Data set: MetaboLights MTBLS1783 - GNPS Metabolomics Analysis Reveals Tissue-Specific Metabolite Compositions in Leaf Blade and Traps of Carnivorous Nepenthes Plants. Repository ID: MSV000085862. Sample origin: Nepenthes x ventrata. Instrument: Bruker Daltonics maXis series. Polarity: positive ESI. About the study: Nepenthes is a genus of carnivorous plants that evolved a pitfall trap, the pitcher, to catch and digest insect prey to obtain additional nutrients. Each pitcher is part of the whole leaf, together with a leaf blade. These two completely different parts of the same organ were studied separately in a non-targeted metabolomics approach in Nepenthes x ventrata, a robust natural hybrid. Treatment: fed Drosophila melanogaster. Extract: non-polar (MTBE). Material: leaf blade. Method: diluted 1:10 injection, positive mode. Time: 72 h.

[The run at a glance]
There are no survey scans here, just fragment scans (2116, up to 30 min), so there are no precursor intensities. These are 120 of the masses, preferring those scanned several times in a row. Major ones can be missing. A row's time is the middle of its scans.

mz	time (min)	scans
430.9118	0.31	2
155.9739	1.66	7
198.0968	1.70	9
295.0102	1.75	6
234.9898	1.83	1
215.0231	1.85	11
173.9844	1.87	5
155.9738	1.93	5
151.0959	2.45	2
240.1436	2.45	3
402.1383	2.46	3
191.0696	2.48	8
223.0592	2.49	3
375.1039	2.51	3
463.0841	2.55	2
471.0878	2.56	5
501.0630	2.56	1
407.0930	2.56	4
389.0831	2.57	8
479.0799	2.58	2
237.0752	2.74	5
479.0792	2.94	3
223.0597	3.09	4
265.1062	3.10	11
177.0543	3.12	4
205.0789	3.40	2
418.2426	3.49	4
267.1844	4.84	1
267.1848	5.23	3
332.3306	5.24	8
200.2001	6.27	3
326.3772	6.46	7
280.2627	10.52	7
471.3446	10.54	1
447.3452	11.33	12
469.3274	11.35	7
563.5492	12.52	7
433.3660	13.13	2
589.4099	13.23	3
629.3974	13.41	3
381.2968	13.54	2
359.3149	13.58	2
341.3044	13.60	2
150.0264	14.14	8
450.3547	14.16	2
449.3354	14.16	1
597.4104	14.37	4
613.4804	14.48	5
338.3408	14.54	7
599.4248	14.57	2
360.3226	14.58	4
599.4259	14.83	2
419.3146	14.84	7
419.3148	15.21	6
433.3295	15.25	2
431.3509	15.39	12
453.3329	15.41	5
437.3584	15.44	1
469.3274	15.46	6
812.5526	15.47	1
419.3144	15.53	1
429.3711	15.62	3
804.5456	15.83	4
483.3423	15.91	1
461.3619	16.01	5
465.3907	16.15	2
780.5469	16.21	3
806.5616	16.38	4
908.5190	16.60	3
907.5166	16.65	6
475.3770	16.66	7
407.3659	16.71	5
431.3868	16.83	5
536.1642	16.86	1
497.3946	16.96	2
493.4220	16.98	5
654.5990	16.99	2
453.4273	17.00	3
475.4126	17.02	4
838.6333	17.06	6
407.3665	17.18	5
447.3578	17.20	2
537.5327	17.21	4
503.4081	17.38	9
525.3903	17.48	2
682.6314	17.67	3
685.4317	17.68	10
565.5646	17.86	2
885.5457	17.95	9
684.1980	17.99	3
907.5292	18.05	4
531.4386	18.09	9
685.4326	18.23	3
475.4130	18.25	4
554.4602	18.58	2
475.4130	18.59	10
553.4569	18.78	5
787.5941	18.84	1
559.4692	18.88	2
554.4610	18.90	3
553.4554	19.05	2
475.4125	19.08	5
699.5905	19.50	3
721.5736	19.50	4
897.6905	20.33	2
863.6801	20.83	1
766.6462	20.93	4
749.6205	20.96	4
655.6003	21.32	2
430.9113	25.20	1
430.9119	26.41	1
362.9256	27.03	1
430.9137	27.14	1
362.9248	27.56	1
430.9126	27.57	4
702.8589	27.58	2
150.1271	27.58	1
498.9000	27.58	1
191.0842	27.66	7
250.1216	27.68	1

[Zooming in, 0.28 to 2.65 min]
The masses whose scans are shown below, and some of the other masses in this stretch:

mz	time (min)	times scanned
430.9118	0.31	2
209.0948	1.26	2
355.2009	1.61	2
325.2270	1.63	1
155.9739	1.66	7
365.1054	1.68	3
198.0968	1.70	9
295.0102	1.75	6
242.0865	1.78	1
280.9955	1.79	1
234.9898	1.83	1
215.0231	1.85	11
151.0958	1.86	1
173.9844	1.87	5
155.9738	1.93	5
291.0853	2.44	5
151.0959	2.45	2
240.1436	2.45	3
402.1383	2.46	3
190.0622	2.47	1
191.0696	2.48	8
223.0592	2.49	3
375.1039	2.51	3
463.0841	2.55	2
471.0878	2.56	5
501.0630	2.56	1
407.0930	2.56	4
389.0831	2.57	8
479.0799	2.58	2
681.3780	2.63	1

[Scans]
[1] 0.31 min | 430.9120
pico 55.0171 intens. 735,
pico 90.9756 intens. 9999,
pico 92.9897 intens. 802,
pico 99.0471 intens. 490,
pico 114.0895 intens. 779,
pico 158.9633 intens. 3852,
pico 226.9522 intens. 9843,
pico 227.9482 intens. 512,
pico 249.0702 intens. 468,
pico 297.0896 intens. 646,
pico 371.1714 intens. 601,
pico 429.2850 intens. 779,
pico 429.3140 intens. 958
Reads as salt cluster ion.

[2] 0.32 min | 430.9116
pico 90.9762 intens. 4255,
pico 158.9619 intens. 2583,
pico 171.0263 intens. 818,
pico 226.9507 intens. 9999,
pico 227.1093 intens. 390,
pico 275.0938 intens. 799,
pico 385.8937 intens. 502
Reads as salt cluster ion.

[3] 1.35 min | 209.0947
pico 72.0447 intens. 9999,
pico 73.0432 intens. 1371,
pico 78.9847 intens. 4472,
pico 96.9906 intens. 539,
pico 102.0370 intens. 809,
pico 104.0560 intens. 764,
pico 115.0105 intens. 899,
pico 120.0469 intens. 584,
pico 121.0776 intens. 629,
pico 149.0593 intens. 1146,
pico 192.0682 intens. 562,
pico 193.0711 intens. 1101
Ion C7H17N2O3S+, likely [M+H]+ of C7H16N2O3S; structure open.
Peak assignments:
m/z 72.0447 C3H6NO+
m/z 78.9847 CH3O2S+
m/z 102.0370 C4H8NS+
m/z 120.0469 C4H10NOS+
m/z 192.0682 C7H14NO3S+

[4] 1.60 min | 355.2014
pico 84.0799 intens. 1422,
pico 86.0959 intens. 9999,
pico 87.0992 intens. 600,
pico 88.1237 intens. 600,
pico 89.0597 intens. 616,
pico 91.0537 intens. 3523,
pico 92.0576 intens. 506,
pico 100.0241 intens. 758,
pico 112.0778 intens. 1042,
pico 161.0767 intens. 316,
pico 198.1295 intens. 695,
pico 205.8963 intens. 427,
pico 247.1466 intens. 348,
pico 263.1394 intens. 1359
Best ion formula, uncertain: C21H27N2O3+. A better scan would help confirm this.
Peak assignments:
m/z 84.0799 C5H10N+
m/z 86.0959 C5H12N+
m/z 91.0537 C7H7+
m/z 263.1394 C14H19N2O3+

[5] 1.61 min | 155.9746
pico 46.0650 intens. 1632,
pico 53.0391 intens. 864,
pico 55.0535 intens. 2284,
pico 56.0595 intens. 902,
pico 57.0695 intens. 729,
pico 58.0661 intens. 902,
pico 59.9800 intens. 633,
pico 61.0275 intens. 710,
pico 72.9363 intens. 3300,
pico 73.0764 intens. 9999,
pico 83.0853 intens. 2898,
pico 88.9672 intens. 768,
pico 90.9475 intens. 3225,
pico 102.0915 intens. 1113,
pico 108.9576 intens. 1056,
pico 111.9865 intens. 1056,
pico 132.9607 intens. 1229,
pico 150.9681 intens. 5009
Likely iron adduct ion: FeC4H6NO2+.

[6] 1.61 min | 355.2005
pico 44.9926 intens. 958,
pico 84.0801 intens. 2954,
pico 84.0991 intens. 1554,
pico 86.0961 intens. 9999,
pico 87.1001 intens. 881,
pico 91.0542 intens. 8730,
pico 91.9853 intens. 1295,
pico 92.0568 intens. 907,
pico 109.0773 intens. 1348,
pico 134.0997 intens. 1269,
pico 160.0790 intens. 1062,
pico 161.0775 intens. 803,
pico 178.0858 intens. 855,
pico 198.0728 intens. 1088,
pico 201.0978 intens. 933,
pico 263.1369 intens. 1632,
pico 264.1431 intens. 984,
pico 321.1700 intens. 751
Low-mass fragments fit 91.0542 C7H7+, 86.0961 C5H12N+, 84.0801 C5H10N+. Possible markers: 91.0542 (benzyl or tropylium), 86.0961 (leucine or isoleucine immonium), 84.0801 (lysine or pipecolate immonium).

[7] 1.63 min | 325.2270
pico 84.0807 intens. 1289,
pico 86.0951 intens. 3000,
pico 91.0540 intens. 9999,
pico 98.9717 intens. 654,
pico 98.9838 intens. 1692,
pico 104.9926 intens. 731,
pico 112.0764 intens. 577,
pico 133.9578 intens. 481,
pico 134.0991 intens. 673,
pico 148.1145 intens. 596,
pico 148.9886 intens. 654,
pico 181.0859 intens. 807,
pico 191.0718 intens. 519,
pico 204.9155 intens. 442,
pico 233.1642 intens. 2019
[M]+ of C21H29N2O, probably Denatonium, CC[N+](CC)(CC(=O)Nc1c(C)cccc1C)Cc1ccccc1. Likely class: Carboxylic acids and derivatives.
Peak assignments:
m/z 84.0807 C5H10N+
m/z 86.0951 C5H12N+
m/z 91.0540 C7H7+ benzyl/tropylium
m/z 112.0764 C6H10NO+
m/z 233.1642 C14H21N2O+
Possible structures for C21H29N2O [M]+ (probability):
Denatonium, CC[N+](CC)(CC(=O)Nc1c(C)cccc1C)Cc1ccccc1 (0.86)
none of these (0.14)

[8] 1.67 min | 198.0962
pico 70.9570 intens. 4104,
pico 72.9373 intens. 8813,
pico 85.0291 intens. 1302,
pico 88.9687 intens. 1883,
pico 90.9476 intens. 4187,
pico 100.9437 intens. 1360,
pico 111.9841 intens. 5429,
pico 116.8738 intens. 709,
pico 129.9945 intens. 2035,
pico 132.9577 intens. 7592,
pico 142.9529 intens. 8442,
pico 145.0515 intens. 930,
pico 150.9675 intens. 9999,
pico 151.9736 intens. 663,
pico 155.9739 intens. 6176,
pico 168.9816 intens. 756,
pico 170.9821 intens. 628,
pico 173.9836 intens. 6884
Reads as inorganic or metal-containing ion.

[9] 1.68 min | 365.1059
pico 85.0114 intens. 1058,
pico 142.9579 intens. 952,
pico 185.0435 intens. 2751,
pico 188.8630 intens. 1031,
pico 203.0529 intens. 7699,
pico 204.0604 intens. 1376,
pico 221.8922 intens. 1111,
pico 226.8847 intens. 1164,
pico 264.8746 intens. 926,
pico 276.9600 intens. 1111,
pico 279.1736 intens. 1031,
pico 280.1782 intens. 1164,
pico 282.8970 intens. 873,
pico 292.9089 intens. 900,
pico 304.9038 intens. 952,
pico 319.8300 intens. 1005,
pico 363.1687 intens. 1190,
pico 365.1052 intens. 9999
Best ion formula, uncertain: C12H22NaO11+.

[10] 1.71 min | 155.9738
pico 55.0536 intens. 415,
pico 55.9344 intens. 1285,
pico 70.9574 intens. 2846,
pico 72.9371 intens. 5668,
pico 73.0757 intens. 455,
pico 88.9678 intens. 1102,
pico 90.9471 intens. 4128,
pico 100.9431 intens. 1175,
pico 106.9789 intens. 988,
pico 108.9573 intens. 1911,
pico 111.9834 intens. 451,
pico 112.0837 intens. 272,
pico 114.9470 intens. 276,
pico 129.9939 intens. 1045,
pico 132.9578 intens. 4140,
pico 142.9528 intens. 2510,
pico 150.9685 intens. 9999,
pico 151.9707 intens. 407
Reads as inorganic or metal-containing ion.

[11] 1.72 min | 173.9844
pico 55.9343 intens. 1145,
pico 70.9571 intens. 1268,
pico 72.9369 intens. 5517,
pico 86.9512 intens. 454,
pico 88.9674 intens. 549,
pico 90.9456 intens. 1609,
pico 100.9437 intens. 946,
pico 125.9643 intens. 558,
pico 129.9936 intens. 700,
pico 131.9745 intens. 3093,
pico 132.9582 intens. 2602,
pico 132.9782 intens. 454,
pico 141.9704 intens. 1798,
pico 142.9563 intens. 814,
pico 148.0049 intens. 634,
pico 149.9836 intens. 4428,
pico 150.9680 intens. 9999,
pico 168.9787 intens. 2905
Reads as inorganic or metal-containing ion.

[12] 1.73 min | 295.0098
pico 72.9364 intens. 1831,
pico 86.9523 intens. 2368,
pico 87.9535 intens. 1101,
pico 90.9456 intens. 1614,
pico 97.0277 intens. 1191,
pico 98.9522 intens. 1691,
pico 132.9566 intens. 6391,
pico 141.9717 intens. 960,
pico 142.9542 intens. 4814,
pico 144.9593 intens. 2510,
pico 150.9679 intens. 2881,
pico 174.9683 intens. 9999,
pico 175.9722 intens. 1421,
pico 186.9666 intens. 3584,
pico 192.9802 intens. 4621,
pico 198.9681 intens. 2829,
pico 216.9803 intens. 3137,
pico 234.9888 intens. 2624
Reads as inorganic or metal-containing ion.

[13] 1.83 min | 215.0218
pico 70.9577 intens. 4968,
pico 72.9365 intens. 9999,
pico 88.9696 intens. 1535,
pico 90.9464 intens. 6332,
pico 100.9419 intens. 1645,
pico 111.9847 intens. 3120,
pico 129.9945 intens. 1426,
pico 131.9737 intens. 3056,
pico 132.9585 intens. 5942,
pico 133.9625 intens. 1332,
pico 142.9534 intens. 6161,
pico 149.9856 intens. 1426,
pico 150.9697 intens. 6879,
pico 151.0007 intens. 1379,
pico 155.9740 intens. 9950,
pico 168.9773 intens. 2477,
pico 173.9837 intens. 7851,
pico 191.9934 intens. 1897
Reads as inorganic or metal-containing ion.

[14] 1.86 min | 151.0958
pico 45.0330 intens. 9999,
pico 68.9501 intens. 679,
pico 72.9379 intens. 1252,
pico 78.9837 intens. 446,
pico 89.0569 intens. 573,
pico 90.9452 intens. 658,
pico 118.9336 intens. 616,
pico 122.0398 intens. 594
[M+H]+ of C6H14O4, probably Triethylene glycol, OCCOCCOCCO. Likely class: Organooxygen compounds. A better scan would help confirm this.
Peak assignments:
m/z 45.0330 C2H5O+
Possible structures for C6H14O4 [M+H]+ (probability):
Triethylene glycol, OCCOCCOCCO (0.71)
none of these (0.29)

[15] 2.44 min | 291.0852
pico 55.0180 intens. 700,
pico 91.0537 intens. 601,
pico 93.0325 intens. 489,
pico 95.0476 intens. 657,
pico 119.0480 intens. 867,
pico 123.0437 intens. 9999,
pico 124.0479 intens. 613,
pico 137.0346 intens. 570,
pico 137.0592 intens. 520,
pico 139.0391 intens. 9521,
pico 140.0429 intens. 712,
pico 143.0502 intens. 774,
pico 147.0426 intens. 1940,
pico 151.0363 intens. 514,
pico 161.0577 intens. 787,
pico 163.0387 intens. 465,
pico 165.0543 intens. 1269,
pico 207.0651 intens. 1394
C15H14O6, [M+H]+: epicatechin or an isomer (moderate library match). Oc1cc(O)c2c(c1)OC(c1ccc(O)c(O)c1)C(O)C2 Could also be 3`,4,4`,5,7-Pentahydroxyflavan (Oc1cc(O)c2c(c1)OC(c1ccc(O)c(O)c1)CC2O). Compound class: Flavonoids.
Peak assignments:
m/z 55.0180 C3H3O+
m/z 91.0537 C7H7+
m/z 93.0325 C6H5O+
m/z 119.0480 C8H7O+
m/z 123.0437 C7H7O2+
m/z 137.0592 C8H9O2+
m/z 139.0391 C7H7O3+
m/z 147.0426 C9H7O2+
m/z 163.0387 C9H7O3+
m/z 165.0543 C9H9O3+
m/z 207.0651 C11H11O4+

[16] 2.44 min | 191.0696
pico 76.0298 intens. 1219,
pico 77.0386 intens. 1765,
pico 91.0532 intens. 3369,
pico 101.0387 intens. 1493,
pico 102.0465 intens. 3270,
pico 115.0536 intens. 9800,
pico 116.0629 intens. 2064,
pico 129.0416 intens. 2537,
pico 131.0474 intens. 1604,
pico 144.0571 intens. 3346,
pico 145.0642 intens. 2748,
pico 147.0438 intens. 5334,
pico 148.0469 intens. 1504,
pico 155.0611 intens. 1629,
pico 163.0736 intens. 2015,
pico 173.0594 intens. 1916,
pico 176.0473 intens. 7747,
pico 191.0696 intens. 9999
The ion is C11H11O3+.
Peak assignments:
m/z 76.0298 C6H4+•
m/z 77.0386 C6H5+
m/z 91.0532 C7H7+
m/z 101.0387 C8H5+
m/z 102.0465 C8H6+•
m/z 115.0536 C9H7+
m/z 116.0629 C9H8+•
m/z 144.0571 C10H8O+•
m/z 145.0642 C10H9O+
m/z 147.0438 C9H7O2+
m/z 173.0594 C11H9O2+
m/z 176.0473 C10H8O3+•
m/z 191.0696 precursor

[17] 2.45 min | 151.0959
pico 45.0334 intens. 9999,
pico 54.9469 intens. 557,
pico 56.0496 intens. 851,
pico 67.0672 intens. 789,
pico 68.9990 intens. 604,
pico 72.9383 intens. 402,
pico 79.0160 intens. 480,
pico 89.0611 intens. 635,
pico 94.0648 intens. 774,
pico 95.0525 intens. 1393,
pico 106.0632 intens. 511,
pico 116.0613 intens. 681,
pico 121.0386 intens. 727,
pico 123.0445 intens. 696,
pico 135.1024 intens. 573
Ion C6H15O4+, likely [M+H]+ of C6H14O4; structure open. Likely class: Organooxygen compounds.
Peak assignments:
m/z 45.0334 C2H5O+
Possible structures for C6H14O4 [M+H]+ (probability):
Triethylene glycol, OCCOCCOCCO (0.46)
2-[2-(methoxymethoxy)ethoxy]ethanol, COCOCCOCCO (0.03)
none of these (0.51)

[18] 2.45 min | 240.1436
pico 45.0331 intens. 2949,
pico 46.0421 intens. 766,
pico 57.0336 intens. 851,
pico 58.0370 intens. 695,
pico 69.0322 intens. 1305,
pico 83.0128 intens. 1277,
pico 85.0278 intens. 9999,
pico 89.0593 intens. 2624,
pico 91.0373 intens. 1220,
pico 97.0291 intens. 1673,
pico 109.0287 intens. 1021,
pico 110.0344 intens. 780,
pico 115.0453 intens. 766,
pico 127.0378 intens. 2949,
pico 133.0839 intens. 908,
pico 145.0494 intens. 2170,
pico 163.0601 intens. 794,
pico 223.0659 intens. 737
Ion C9H22NO6+, likely [M+NH4]+ of C9H18O6; structure open. Likely class: Organooxygen compounds.
Peak assignments:
m/z 45.0331 C2H5O+
m/z 57.0336 C3H5O+
m/z 69.0322 C4H5O+
m/z 83.0128 C4H3O2+
m/z 85.0278 C4H5O2+
m/z 89.0593 C4H9O2+
m/z 97.0291 C5H5O2+
m/z 109.0287 C6H5O2+
m/z 127.0378 C6H7O3+
m/z 145.0494 C6H9O4+
m/z 163.0601 C6H11O5+
Possible structures for C9H18O6 [M+NH4]+ (probability):
2-(hydroxymethyl)-6-propan-2-yloxyoxane-3,4,5-triol, CC(C)OC1OC(CO)C(O)C(O)C1O (0.32)
2-(hydroxymethyl)-6-propoxyoxane-3,4,5-triol, CCCOC1OC(CO)C(O)C(O)C1O (0.22)
none of these (0.46)

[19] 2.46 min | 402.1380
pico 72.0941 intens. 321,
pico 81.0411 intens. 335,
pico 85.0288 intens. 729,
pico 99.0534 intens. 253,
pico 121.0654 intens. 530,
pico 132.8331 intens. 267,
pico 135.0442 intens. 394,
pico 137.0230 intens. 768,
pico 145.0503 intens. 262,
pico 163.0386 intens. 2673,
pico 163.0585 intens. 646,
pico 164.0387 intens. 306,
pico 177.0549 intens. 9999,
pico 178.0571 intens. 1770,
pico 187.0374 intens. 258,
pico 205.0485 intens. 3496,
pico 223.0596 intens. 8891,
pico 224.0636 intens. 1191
Ion C17H24NO10+, likely [M+NH4]+ of C17H20O10; structure open.
Peak assignments:
m/z 85.0288 C4H5O2+
m/z 121.0654 C8H9O+
m/z 137.0230 C7H5O3+
m/z 163.0386 C9H7O3+
m/z 177.0549 C10H9O3+
m/z 205.0485 C11H9O4+
m/z 223.0596 C11H11O5+

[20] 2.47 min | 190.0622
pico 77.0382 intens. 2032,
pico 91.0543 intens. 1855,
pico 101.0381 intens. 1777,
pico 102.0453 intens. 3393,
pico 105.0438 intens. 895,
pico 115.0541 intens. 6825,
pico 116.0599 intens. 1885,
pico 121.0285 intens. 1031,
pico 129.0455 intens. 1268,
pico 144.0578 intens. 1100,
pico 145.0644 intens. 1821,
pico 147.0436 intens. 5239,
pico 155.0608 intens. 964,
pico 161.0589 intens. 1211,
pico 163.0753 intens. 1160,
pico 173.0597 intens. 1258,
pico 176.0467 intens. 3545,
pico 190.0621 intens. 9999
Neutral losses: CH2O2 to 144.0578. Low-mass fragments fit 115.0541 C9H7+, 101.0381 C8H5+, 91.0543 C7H7+, 77.0382 C6H5+. Possible markers: 91.0543 (benzyl or tropylium). Tentative formulas, best first: C7H13NO3P+ 0.36.

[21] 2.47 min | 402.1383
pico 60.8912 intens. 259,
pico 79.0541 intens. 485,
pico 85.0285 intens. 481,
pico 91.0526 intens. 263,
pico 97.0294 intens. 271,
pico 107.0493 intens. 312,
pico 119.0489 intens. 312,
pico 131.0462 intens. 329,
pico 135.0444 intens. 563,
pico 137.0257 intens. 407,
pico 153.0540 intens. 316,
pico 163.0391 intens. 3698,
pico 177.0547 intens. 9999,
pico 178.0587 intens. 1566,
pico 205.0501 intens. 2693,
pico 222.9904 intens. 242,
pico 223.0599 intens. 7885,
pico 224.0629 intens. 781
Ion C17H24NO10+, likely [M+NH4]+ of C17H20O10; structure open.
Peak assignments:
m/z 79.0541 C6H7+
m/z 85.0285 C4H5O2+
m/z 135.0444 C8H7O2+
m/z 163.0391 C9H7O3+
m/z 177.0547 C10H9O3+
m/z 205.0501 C11H9O4+
m/z 223.0599 C11H11O5+

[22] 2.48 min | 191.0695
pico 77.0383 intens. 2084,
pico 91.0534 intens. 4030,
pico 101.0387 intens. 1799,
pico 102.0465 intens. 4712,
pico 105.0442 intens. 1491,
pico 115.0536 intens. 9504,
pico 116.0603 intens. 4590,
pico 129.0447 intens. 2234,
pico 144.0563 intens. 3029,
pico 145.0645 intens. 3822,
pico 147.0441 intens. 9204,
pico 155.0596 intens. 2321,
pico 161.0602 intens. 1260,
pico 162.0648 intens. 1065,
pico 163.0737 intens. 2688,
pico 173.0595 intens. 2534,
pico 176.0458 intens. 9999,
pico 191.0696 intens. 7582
The ion is C11H11O3+.
Peak assignments:
m/z 77.0383 C6H5+
m/z 91.0534 C7H7+
m/z 101.0387 C8H5+
m/z 102.0465 C8H6+•
m/z 115.0536 C9H7+
m/z 144.0563 C10H8O+•
m/z 145.0645 C10H9O+
m/z 147.0441 C9H7O2+
m/z 161.0602 C10H9O2+
m/z 173.0595 C11H9O2+
m/z 176.0458 C10H8O3+•
m/z 191.0696 precursor

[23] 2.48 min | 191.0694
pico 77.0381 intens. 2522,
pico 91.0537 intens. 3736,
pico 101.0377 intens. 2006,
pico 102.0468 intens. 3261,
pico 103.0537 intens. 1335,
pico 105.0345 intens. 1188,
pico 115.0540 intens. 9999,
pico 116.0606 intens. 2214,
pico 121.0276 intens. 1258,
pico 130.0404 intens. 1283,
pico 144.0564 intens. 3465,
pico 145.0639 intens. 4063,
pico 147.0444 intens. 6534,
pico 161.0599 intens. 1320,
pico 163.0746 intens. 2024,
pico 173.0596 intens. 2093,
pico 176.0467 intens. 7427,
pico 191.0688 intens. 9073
The ion is C11H11O3+.
Peak assignments:
m/z 77.0381 C6H5+
m/z 91.0537 C7H7+
m/z 101.0377 C8H5+
m/z 102.0468 C8H6+•
m/z 103.0537 C8H7+
m/z 105.0345 C7H5O+
m/z 115.0540 C9H7+
m/z 116.0606 C9H8+•
m/z 121.0276 C7H5O2+
m/z 130.0404 C9H6O+•
m/z 144.0564 C10H8O+•
m/z 145.0639 C10H9O+
m/z 147.0444 C9H7O2+
m/z 161.0599 C10H9O2+
m/z 163.0746 C10H11O2+
m/z 173.0596 C11H9O2+
m/z 176.0467 C10H8O3+•
m/z 191.0688 precursor

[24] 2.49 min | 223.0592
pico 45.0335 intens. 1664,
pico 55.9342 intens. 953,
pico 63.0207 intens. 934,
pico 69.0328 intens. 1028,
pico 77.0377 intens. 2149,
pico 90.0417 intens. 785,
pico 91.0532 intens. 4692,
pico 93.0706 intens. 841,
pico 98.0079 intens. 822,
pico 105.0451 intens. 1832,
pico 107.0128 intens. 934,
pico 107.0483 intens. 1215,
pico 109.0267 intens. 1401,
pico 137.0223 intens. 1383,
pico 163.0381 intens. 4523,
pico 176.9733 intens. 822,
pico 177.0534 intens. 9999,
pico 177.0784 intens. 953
The ion is C11H11O5+.
Peak assignments:
m/z 45.0335 C2H5O+
m/z 69.0328 C4H5O+
m/z 77.0377 C6H5+
m/z 91.0532 C7H7+
m/z 93.0706 C7H9+
m/z 107.0483 C7H7O+
m/z 137.0223 C7H5O3+
m/z 163.0381 C9H7O3+
m/z 177.0534 C10H9O3+

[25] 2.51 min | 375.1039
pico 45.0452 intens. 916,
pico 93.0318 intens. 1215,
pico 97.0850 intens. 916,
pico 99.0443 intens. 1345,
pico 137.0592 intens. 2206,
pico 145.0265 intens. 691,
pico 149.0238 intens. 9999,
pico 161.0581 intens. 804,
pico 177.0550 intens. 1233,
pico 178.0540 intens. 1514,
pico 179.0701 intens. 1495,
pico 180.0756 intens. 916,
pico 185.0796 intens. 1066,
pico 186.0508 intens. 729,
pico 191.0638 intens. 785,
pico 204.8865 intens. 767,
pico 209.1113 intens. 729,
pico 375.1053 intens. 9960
Best ion formula, uncertain: C17H20NaO8+. A better scan would help confirm this.
Peak assignments:
m/z 93.0318 C4H6NaO+
m/z 99.0443 C5H7O2+
m/z 137.0592 C8H9O2+
m/z 145.0265 C7H6NaO2+
m/z 149.0238 C8H5O3+
m/z 161.0581 C8H10NaO2+
m/z 177.0550 C10H9O3+
m/z 179.0701 C10H11O3+
m/z 185.0796 C9H13O4+
m/z 375.1053 precursor

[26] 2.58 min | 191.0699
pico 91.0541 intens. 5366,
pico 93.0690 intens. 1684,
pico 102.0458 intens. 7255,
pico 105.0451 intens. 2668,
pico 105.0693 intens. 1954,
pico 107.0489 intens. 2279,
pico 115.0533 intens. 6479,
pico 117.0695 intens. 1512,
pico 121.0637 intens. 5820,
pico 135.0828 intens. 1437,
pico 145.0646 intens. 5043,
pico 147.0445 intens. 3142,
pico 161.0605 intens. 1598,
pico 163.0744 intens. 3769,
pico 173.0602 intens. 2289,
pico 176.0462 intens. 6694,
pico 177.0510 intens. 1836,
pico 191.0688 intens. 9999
The ion is C11H11O3+.
Peak assignments:
m/z 91.0541 C7H7+
m/z 93.0690 C7H9+
m/z 102.0458 C8H6+•
m/z 105.0693 C8H9+
m/z 107.0489 C7H7O+
m/z 115.0533 C9H7+
m/z 117.0695 C9H9+
m/z 121.0637 C8H9O+
m/z 145.0646 C10H9O+
m/z 147.0445 C9H7O2+
m/z 161.0605 C10H9O2+
m/z 163.0744 C10H11O2+
m/z 173.0602 C11H9O2+
m/z 176.0462 C10H8O3+•
m/z 191.0688 precursor

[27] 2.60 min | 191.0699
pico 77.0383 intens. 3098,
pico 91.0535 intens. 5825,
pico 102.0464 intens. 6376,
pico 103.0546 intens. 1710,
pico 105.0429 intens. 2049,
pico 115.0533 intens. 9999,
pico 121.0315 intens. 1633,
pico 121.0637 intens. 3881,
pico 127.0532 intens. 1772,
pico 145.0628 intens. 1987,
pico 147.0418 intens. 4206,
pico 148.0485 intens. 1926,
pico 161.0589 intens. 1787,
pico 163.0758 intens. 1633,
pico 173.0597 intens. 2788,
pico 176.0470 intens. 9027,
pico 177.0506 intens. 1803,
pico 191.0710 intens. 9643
The ion is C11H11O3+.
Peak assignments:
m/z 77.0383 C6H5+
m/z 91.0535 C7H7+
m/z 102.0464 C8H6+•
m/z 103.0546 C8H7+
m/z 115.0533 C9H7+
m/z 121.0637 C8H9O+
m/z 127.0532 C10H7+
m/z 161.0589 C10H9O2+
m/z 163.0758 C10H11O2+
m/z 173.0597 C11H9O2+
m/z 176.0470 C10H8O3+•
m/z 191.0710 precursor

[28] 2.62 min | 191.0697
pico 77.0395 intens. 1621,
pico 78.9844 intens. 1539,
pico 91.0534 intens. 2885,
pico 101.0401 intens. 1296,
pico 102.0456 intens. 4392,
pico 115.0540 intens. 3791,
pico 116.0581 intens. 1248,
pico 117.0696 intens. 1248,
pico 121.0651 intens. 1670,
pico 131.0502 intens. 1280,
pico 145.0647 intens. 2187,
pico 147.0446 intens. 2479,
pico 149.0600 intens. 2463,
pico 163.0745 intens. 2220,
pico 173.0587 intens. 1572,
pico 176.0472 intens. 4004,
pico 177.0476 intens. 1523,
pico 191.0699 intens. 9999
The ion is C11H11O3+.
Peak assignments:
m/z 77.0395 C6H5+
m/z 91.0534 C7H7+
m/z 102.0456 C8H6+•
m/z 115.0540 C9H7+
m/z 117.0696 C9H9+
m/z 121.0651 C8H9O+
m/z 131.0502 C9H7O+
m/z 145.0647 C10H9O+
m/z 147.0446 C9H7O2+
m/z 149.0600 C9H9O2+
m/z 163.0745 C10H11O2+
m/z 173.0587 C11H9O2+
m/z 176.0472 C10H8O3+•
m/z 191.0699 precursor

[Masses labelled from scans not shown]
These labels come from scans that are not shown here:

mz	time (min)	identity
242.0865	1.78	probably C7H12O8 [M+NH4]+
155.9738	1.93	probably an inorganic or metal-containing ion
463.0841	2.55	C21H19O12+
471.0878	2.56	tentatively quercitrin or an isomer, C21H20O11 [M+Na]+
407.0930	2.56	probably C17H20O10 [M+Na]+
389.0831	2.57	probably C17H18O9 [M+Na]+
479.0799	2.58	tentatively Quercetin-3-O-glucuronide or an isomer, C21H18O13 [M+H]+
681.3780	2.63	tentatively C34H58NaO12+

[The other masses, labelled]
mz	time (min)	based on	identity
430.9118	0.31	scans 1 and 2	probably a salt cluster ion
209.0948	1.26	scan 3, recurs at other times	probably C7H16N2O3S [M+H]+ (perhaps background, or a peak's tail)
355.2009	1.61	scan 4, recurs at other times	tentatively C21H27N2O3+ (perhaps background, or a peak's tail)
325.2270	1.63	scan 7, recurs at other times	likely Denatonium, C21H29N2O [M]+, usually a lab contaminant (perhaps background, or a peak's tail)
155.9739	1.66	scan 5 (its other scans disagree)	probably an iron adduct ion
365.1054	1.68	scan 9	tentatively C12H22NaO11+
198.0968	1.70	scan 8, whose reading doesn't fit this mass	no label
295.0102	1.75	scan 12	probably an inorganic or metal-containing ion
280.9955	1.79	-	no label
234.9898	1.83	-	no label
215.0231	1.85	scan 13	probably an inorganic or metal-containing ion
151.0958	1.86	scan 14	likely Triethylene glycol, C6H14O4 [M+H]+, usually a lab contaminant
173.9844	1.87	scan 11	probably an inorganic or metal-containing ion
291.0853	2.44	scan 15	tentatively epicatechin or an isomer, C15H14O6 [M+H]+
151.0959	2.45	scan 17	probably C6H14O4 [M+H]+
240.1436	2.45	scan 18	probably C9H18O6 [M+NH4]+
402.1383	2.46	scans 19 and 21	probably C17H20O10 [M+NH4]+
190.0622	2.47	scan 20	no label
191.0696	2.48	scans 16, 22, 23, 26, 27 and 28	C11H11O3+
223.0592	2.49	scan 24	C11H11O5+
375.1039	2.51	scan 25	tentatively C17H20NaO8+
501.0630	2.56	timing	probably [M+Na]+ of the molecule that gives 479.0799 (tentatively Quercetin-3-O-glucuronide or an isomer)

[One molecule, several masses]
- At 2.58 min, 2 masses probably come from one molecule, tentatively Quercetin-3-O-glucuronide or an isomer (C21H18O13): 479.0799 [M+H]+ and 501.0630 [M+Na]+.